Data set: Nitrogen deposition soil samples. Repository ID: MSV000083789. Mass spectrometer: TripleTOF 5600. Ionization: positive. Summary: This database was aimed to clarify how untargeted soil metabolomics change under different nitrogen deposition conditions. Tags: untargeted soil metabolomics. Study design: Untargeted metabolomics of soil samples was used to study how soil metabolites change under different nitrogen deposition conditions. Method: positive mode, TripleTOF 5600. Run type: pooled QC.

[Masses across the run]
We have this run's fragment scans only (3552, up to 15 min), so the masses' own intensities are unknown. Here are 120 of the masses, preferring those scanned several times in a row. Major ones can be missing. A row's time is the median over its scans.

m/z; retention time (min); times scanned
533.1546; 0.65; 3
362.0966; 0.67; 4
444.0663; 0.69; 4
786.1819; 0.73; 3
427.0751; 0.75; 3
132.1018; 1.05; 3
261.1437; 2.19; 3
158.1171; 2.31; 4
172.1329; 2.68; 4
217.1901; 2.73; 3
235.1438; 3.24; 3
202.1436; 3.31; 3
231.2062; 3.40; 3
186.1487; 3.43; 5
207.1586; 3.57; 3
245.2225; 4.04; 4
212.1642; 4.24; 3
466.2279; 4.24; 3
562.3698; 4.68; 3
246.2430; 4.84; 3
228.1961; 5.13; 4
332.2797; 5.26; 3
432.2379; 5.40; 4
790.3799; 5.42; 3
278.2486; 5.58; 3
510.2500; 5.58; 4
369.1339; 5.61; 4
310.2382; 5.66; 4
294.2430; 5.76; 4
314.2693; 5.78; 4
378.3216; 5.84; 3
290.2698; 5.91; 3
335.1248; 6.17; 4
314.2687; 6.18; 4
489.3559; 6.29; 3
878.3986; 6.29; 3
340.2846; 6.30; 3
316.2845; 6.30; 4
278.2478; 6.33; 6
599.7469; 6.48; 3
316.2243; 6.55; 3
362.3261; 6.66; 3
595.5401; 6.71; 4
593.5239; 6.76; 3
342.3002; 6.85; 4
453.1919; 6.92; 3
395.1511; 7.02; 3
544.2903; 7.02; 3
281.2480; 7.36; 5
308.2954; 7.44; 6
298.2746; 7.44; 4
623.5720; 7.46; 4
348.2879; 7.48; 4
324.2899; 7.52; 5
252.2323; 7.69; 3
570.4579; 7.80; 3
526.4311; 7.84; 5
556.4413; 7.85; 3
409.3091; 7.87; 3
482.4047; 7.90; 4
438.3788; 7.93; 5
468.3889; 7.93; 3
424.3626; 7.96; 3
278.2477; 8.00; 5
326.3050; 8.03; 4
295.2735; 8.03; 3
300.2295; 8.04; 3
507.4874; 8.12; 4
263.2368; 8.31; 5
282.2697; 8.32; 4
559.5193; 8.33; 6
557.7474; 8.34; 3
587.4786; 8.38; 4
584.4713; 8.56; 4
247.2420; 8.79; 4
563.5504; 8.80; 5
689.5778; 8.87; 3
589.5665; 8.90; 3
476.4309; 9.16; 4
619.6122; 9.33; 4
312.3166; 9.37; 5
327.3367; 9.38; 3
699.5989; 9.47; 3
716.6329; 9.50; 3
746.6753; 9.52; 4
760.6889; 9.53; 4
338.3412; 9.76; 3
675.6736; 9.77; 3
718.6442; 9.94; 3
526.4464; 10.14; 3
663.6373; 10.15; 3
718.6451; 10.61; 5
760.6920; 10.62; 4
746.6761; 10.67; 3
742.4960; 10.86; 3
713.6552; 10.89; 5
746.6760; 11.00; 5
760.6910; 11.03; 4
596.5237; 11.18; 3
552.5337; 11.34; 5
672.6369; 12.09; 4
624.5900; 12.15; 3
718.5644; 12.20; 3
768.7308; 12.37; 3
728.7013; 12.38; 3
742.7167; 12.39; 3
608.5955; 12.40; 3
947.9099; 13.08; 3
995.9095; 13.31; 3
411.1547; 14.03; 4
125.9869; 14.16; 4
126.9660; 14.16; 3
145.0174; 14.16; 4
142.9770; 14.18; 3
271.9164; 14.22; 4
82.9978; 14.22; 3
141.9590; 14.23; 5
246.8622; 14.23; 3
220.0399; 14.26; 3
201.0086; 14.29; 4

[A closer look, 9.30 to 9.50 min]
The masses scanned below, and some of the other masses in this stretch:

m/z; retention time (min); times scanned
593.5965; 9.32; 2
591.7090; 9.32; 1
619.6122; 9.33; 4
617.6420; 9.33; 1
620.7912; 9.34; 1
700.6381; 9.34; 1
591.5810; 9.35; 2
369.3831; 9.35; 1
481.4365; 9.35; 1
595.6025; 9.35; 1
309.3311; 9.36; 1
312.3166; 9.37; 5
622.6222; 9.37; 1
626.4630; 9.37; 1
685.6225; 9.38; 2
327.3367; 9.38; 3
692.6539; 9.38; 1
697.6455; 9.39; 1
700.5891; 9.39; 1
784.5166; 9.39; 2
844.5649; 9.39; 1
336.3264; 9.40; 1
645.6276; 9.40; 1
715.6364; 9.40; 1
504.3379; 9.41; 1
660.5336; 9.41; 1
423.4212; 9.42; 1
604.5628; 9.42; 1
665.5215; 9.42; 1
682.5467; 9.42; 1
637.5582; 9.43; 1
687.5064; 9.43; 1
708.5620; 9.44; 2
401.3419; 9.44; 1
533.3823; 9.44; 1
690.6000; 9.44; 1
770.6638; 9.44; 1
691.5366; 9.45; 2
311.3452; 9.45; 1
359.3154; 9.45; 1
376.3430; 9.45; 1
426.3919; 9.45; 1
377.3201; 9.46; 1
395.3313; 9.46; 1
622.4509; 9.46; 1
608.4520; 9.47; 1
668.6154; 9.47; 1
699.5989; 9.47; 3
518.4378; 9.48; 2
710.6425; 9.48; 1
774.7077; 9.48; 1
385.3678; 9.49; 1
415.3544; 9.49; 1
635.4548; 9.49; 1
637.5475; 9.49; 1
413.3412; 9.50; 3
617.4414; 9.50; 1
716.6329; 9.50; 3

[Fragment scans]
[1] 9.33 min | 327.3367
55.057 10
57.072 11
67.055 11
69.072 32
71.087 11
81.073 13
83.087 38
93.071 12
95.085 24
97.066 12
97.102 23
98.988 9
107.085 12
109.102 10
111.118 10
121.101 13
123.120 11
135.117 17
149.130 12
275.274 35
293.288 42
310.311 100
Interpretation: Likely formula C20H42N2O ([M+H]+, ion C20H43N2O+).
Peak assignments:
  67.055 = C5H7+
  93.071 = C7H9+
  95.085 = C7H11+
  97.066 = C6H9O+
  97.102 = C7H13+
  107.085 = C8H11+
  109.102 = C8H13+
  111.118 = C8H15+
  121.101 = C9H13+
  135.117 = C10H15+
  310.311 = C20H40NO+ (loss of NH3)

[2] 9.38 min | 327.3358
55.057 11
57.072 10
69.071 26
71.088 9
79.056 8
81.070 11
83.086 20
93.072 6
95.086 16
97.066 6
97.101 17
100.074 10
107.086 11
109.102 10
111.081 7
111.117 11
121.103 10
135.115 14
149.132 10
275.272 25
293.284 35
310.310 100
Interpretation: Likely formula C20H42N2O ([M+H]+, ion C20H43N2O+).
Peak assignments:
  69.071 = C5H9+
  79.056 = C6H7+
  81.070 = C6H9+
  83.086 = C6H11+
  95.086 = C7H11+
  97.066 = C6H9O+
  97.101 = C7H13+
  107.086 = C8H11+
  109.102 = C8H13+
  111.081 = C7H11O+
  111.117 = C8H15+
  121.103 = C9H13+
  149.132 = C11H17+
  310.310 = C20H40NO+ (loss of NH3)

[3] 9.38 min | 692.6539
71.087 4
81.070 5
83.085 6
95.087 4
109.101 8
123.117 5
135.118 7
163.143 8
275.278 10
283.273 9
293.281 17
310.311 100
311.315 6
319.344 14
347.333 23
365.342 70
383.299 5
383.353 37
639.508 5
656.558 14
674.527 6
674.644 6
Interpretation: Tentative composition C44H86NO4+. This ion alone may not settle the call.
Peak assignments:
  71.087 = C5H11+
  81.070 = C6H9+
  83.085 = C6H11+
  95.087 = C7H11+
  109.101 = C8H13+
  123.117 = C9H15+
  135.118 = C10H15+
  310.311 = C20H40NO+
  347.333 = C24H43O+
  365.342 = C24H45O2+
  383.353 = C24H47O3+
  674.644 = C44H84NO3+ (loss of H2O)

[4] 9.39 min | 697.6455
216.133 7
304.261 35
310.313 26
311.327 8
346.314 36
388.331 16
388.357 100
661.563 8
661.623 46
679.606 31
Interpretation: Precursor loses 2 H2O to 661.623. Candidate ion formulas, none certain: C42H85N2O5+ 0.42. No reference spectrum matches.

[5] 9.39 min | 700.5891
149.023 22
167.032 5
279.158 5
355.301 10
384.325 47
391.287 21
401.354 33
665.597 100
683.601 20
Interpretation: Tentative composition C44H78NO5+.
Peak assignments:
  149.023 = C8H5O3+
  279.158 = C16H23O4+
  355.301 = C25H39O+
  384.325 = C26H42NO+
  391.287 = C24H39O4+

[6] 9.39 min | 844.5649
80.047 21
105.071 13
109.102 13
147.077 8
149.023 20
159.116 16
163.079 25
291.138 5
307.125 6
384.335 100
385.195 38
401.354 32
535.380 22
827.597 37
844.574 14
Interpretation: By mass alone: 109.102 C8H13+, 105.071 C8H9+. Formula: undetermined. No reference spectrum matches.

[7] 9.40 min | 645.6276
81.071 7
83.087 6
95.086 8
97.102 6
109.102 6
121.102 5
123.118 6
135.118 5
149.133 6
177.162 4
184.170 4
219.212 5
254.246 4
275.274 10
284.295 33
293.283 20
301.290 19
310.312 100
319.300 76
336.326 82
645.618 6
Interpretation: Tentatively N-[6-[[(Z)-octadec-9-enoyl]amino]hexyl]octadec-9-enamide, CCCCCCCCC=CCCCCCCCC(=O)NCCCCCCNC(=O)CCCCCCCC=CCCCCCCCC or a related isomer (C42H80N2O2, [M+H]+). A better scan would help confirm this.
Peak assignments:
  81.071 = C6H9+
  83.087 = C6H11+
  95.086 = C7H11+
  97.102 = C7H13+
  109.102 = C8H13+
  121.102 = C9H13+
  123.118 = C9H15+
  135.118 = C10H15+
  149.133 = C11H17+
  177.162 = C13H21+
  184.170 = C11H22NO+
  219.212 = C16H27+
  254.246 = C16H32NO+
  275.274 = C20H35+
  284.295 = C18H38NO+
  293.283 = C20H37O+
  301.290 = C22H37+
  310.312 = C20H40NO+
  319.300 = C22H39O+
  336.326 = C22H42NO+

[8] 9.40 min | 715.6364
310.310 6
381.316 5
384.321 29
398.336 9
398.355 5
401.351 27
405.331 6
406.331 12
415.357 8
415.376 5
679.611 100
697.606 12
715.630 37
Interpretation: Precursor loses 2 H2O to 679.611. Candidate ion formulas, none certain: C45H83N2O4+ 0.21. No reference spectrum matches.

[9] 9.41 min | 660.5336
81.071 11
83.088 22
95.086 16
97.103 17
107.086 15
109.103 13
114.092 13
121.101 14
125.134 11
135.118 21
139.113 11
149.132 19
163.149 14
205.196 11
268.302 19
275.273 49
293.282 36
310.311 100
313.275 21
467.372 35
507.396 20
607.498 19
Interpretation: By mass alone: 163.149 C12H19+, 139.113 C9H15O+, 135.118 C10H15+, 125.134 C9H17+, 107.086 C8H11+, 95.086 C7H11+, 81.071 C6H9+. Candidate ion formulas, none certain: C44H70NO3+ 0.24. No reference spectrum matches.

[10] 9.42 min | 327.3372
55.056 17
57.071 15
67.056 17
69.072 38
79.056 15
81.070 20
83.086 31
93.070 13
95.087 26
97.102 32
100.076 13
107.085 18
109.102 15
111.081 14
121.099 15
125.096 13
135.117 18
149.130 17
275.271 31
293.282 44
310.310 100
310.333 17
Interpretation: Likely formula C20H42N2O ([M+H]+, ion C20H43N2O+).
Peak assignments:
  55.056 = C4H7+
  57.071 = C4H9+
  67.056 = C5H7+
  81.070 = C6H9+
  83.086 = C6H11+
  93.070 = C7H9+
  95.087 = C7H11+
  97.102 = C7H13+
  100.076 = C5H10NO+
  107.085 = C8H11+
  109.102 = C8H13+
  111.081 = C7H11O+
  125.096 = C8H13O+
  135.117 = C10H15+
  310.310 = C20H40NO+ (loss of NH3)

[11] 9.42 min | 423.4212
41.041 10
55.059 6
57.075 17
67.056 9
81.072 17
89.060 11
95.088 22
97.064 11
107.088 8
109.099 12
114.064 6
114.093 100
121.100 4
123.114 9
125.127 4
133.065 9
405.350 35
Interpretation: Tentative composition C28H55O2+. A better scan would help confirm this.

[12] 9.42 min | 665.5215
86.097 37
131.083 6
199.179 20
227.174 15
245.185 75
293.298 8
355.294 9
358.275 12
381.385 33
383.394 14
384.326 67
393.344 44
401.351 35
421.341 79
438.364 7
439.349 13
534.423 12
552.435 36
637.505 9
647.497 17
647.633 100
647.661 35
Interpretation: Likely formula C37H68N4O6 ([M+H]+, ion C37H69N4O6+).
Peak assignments:
  86.097 = C5H12N+
  131.083 = C5H11N2O2+
  199.179 = C11H23N2O+
  227.174 = C12H23N2O2+
  245.185 = C12H25N2O3+
  355.294 = C20H39N2O3+
  358.275 = C23H36NO2+
  381.385 = C24H49N2O+
  393.344 = C19H45N4O4+
  439.349 = C20H47N4O6+
  534.423 = C31H56N3O4+
  552.435 = C31H58N3O5+

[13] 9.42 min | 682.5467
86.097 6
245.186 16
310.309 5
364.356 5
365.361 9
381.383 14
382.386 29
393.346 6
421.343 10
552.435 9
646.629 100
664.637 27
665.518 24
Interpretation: Elutes with scan 12, and together they fit one molecule, C37H68N4O6, as [M+H]+ there and [M+NH4]+ here. The ion is then C37H72N5O6+.

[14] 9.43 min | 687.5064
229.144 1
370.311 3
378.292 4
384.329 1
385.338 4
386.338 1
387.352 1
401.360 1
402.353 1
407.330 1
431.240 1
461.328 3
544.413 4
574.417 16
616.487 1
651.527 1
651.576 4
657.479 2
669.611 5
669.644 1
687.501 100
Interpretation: Appears at about the same time as scan 12, and the two masses fit one molecule, C37H68N4O6, as [M+H]+ there and [M+Na]+ here. That would make the ion C37H68N4NaO6+.
Peak assignments:
  378.292 = C23H37N3Na+
  384.329 = C26H42NO+
  387.352 = C24H43N4+
  431.240 = C23H36NaO6+
  616.487 = C36H67NNaO5+ (loss of CHN3O)
  687.501 = C37H68N4NaO6+ (precursor)

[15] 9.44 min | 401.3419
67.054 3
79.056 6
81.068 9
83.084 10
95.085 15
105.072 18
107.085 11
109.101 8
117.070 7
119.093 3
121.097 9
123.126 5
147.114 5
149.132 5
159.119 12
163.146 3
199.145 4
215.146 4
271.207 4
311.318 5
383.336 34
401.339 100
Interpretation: Likely formula C27H44O2 ([M+H]+, ion C27H45O2+).

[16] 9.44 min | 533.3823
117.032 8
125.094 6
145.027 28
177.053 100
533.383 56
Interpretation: Likely COc1cc(C=CC(=O)OCCCCCCCCCCCCCCCCCCCCCC(=O)O)ccc1O or a close isomer (C32H52O6, [M+H]+). Class: Cinnamic acids and derivatives.
Peak assignments:
  117.032 = C8H5O+
  145.027 = C9H5O2+
  177.053 = C10H9O3+
  533.383 = C32H53O6+ (precursor)

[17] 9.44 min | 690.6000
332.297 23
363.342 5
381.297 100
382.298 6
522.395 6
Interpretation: Ion formula C41H81NNaO5+; adduct and structure open. This ion alone may not settle the call.
Peak assignments:
  332.297 = C22H38NO+

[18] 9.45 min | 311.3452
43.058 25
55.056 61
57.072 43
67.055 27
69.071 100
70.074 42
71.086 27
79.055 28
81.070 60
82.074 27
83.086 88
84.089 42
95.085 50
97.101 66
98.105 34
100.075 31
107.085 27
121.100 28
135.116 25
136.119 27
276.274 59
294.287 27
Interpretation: By mass alone: 97.101 C7H13+, 83.086 C6H11+, 81.070 C6H9+, 79.055 C6H7+, 71.086 C5H11+, 69.071 C5H9+, 67.055 C5H7+. Formula: undetermined. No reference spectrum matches.

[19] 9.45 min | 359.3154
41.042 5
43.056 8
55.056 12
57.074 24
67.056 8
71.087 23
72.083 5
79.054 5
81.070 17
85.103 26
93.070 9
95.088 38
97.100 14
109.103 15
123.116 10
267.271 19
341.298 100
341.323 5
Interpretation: Ion formula C21H43O4+; adduct and structure open. A better scan would help confirm this. Some main peaks are unassigned, so the spectrum may be mixed.

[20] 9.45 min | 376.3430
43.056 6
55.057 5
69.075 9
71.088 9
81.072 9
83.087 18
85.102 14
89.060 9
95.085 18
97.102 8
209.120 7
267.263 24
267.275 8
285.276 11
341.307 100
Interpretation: Tentative composition C21H46NO4+. This ion alone may not settle the call.
Peak assignments:
  85.102 = C6H13+
  95.085 = C7H11+
  97.102 = C7H13+
  341.307 = C21H41O3+ (loss of H2O + NH3)

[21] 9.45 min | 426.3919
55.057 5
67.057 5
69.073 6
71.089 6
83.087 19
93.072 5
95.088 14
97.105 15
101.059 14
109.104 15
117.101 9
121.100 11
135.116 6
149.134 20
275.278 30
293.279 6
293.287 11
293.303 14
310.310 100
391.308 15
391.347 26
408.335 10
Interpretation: Tentatively the lipid Cer 26:1;O2 (C26H51NO3, [M+H]+). A better scan would help confirm this.
Peak assignments:
  83.087 = C6H11+
  101.059 = C5H9O2+
  121.100 = C9H13+
  135.116 = C10H15+
  149.134 = C11H17+
  293.287 = C20H37O+
  310.310 = C20H40NO+

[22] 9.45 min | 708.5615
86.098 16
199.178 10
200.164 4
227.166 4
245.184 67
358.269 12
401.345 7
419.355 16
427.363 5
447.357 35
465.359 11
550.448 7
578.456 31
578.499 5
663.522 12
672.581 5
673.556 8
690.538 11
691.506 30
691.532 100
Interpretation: Precursor loses NH3 to 691.532. Candidate ion formulas, none certain: C44H74N3O4+ 0.12. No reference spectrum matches.

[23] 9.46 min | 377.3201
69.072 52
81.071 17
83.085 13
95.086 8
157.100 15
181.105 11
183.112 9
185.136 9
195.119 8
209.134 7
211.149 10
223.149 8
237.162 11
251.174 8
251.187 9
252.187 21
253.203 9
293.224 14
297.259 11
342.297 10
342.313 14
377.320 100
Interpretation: Ion formula C28H41+; adduct and structure open. A better scan would help confirm this.

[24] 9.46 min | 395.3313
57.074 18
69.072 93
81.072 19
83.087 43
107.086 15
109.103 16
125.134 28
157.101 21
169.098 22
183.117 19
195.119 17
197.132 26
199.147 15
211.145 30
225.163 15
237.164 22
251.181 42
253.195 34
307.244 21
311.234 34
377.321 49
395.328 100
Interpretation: Likely formula C28H42O ([M+H]+, ion C28H43O+). Class: Steroids and steroid derivatives.
Peak assignments:
  107.086 = C8H11+
  109.103 = C8H13+
  125.134 = C9H17+
  157.101 = C12H13+
  183.117 = C14H15+
  197.132 = C15H17+
  199.147 = C15H19+
  225.163 = C17H21+
  237.164 = C18H21+
  251.181 = C19H23+
  253.195 = C19H25+
  307.244 = C23H31+ (loss of C5H12O)
  311.234 = C22H31O+ (loss of C6H12)
  377.321 = C28H41+ (loss of H2O)
  395.328 = C28H43O+ (precursor)
Ranked candidates:
  CC(C)C(C)C=CC(C)C1CC=C2C3=C(CCC21C)C1(C)CCC(O)CC1=CC3 as [M+H]+, p=34%
  Cerevisterol, CC(C)C(C)C=CC(C)C1CCC2C3=CC(O)C4(O)CC(O)CCC4(C)C3CCC21C as [M+H-2H2O]+, p=14%
  not listed, p=52%

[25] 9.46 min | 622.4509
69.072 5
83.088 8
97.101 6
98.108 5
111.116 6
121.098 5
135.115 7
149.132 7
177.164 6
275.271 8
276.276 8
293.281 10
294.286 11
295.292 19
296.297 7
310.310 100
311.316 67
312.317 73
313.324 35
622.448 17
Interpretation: By mass alone: 111.116 C8H15+, 97.101 C7H13+. Formula: undetermined. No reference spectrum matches.

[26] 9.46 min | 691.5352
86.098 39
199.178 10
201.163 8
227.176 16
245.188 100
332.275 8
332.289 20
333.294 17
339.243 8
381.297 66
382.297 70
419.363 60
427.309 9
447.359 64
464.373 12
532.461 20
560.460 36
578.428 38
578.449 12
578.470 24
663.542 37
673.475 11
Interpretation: Precursor loses CO to 663.542. By mass alone: 86.098 C5H12N+. Formula: undetermined. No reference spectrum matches.

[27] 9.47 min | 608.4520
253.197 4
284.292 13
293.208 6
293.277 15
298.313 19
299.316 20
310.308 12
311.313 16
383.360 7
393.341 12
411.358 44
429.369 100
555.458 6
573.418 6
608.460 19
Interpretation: Tentative composition C35H62NO7+. A better scan would help confirm this.

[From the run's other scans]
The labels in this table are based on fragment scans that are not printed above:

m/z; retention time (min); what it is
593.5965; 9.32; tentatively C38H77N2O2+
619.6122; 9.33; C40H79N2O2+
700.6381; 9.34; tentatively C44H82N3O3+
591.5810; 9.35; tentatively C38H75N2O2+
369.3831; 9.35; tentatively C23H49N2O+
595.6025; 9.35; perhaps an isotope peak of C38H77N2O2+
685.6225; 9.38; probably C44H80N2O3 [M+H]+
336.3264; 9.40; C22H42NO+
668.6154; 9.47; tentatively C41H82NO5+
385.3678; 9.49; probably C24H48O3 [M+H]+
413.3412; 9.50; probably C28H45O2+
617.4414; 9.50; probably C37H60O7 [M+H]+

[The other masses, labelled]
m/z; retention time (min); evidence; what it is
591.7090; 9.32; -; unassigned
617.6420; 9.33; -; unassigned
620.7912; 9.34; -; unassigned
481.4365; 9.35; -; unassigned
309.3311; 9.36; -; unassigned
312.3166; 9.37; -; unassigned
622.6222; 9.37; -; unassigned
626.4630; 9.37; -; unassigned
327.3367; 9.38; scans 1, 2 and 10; probably C20H42N2O [M+H]+
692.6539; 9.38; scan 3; tentatively C44H86NO4+
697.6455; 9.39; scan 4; unassigned
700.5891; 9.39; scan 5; tentatively C44H78NO5+
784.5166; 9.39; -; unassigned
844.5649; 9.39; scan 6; unassigned
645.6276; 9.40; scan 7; tentatively N-[6-[[(Z)-octadec-9-enoyl]amino]hexyl]octadec-9-enamide or an isomer, C42H80N2O2 [M+H]+, usually a lab contaminant
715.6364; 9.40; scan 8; unassigned
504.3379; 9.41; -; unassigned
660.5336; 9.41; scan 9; unassigned
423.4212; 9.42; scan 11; tentatively C28H55O2+
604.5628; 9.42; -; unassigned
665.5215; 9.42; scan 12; probably C37H68N4O6 [M+H]+
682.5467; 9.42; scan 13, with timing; probably [M+NH4]+ of the molecule that gives 665.5215 (C37H68N4O6)
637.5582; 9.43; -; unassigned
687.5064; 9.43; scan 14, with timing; probably [M+Na]+ of the molecule that gives 665.5215 (C37H68N4O6)
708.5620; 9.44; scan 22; unassigned
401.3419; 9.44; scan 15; probably C27H44O2 [M+H]+
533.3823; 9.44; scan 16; likely COc1cc(C=CC(=O)OCCCCCCCCCCCCCCCCCCCCCC(=O)O)ccc1O or an isomer, C32H52O6 [M+H]+
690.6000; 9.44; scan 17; probably C41H81NNaO5+
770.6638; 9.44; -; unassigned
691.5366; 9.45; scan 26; unassigned
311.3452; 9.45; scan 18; unassigned
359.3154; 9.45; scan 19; probably C21H43O4+ (the spectrum may be mixed)
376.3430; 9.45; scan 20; tentatively C21H46NO4+
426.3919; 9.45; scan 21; tentatively Cer 26:1;O2, C26H51NO3 [M+H]+
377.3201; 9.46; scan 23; probably C28H41+
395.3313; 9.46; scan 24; probably C28H42O [M+H]+
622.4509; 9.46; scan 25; unassigned
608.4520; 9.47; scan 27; tentatively C35H62NO7+
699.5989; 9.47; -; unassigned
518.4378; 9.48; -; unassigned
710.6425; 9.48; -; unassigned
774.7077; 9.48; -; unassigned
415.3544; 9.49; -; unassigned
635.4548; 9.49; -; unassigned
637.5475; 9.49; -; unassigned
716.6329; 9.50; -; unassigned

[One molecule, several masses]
- At 9.42 min, 3 masses probably come from one molecule, C37H68N4O6: 665.5215 [M+H]+, 687.5064 [M+Na]+ and 682.5467 [M+NH4]+.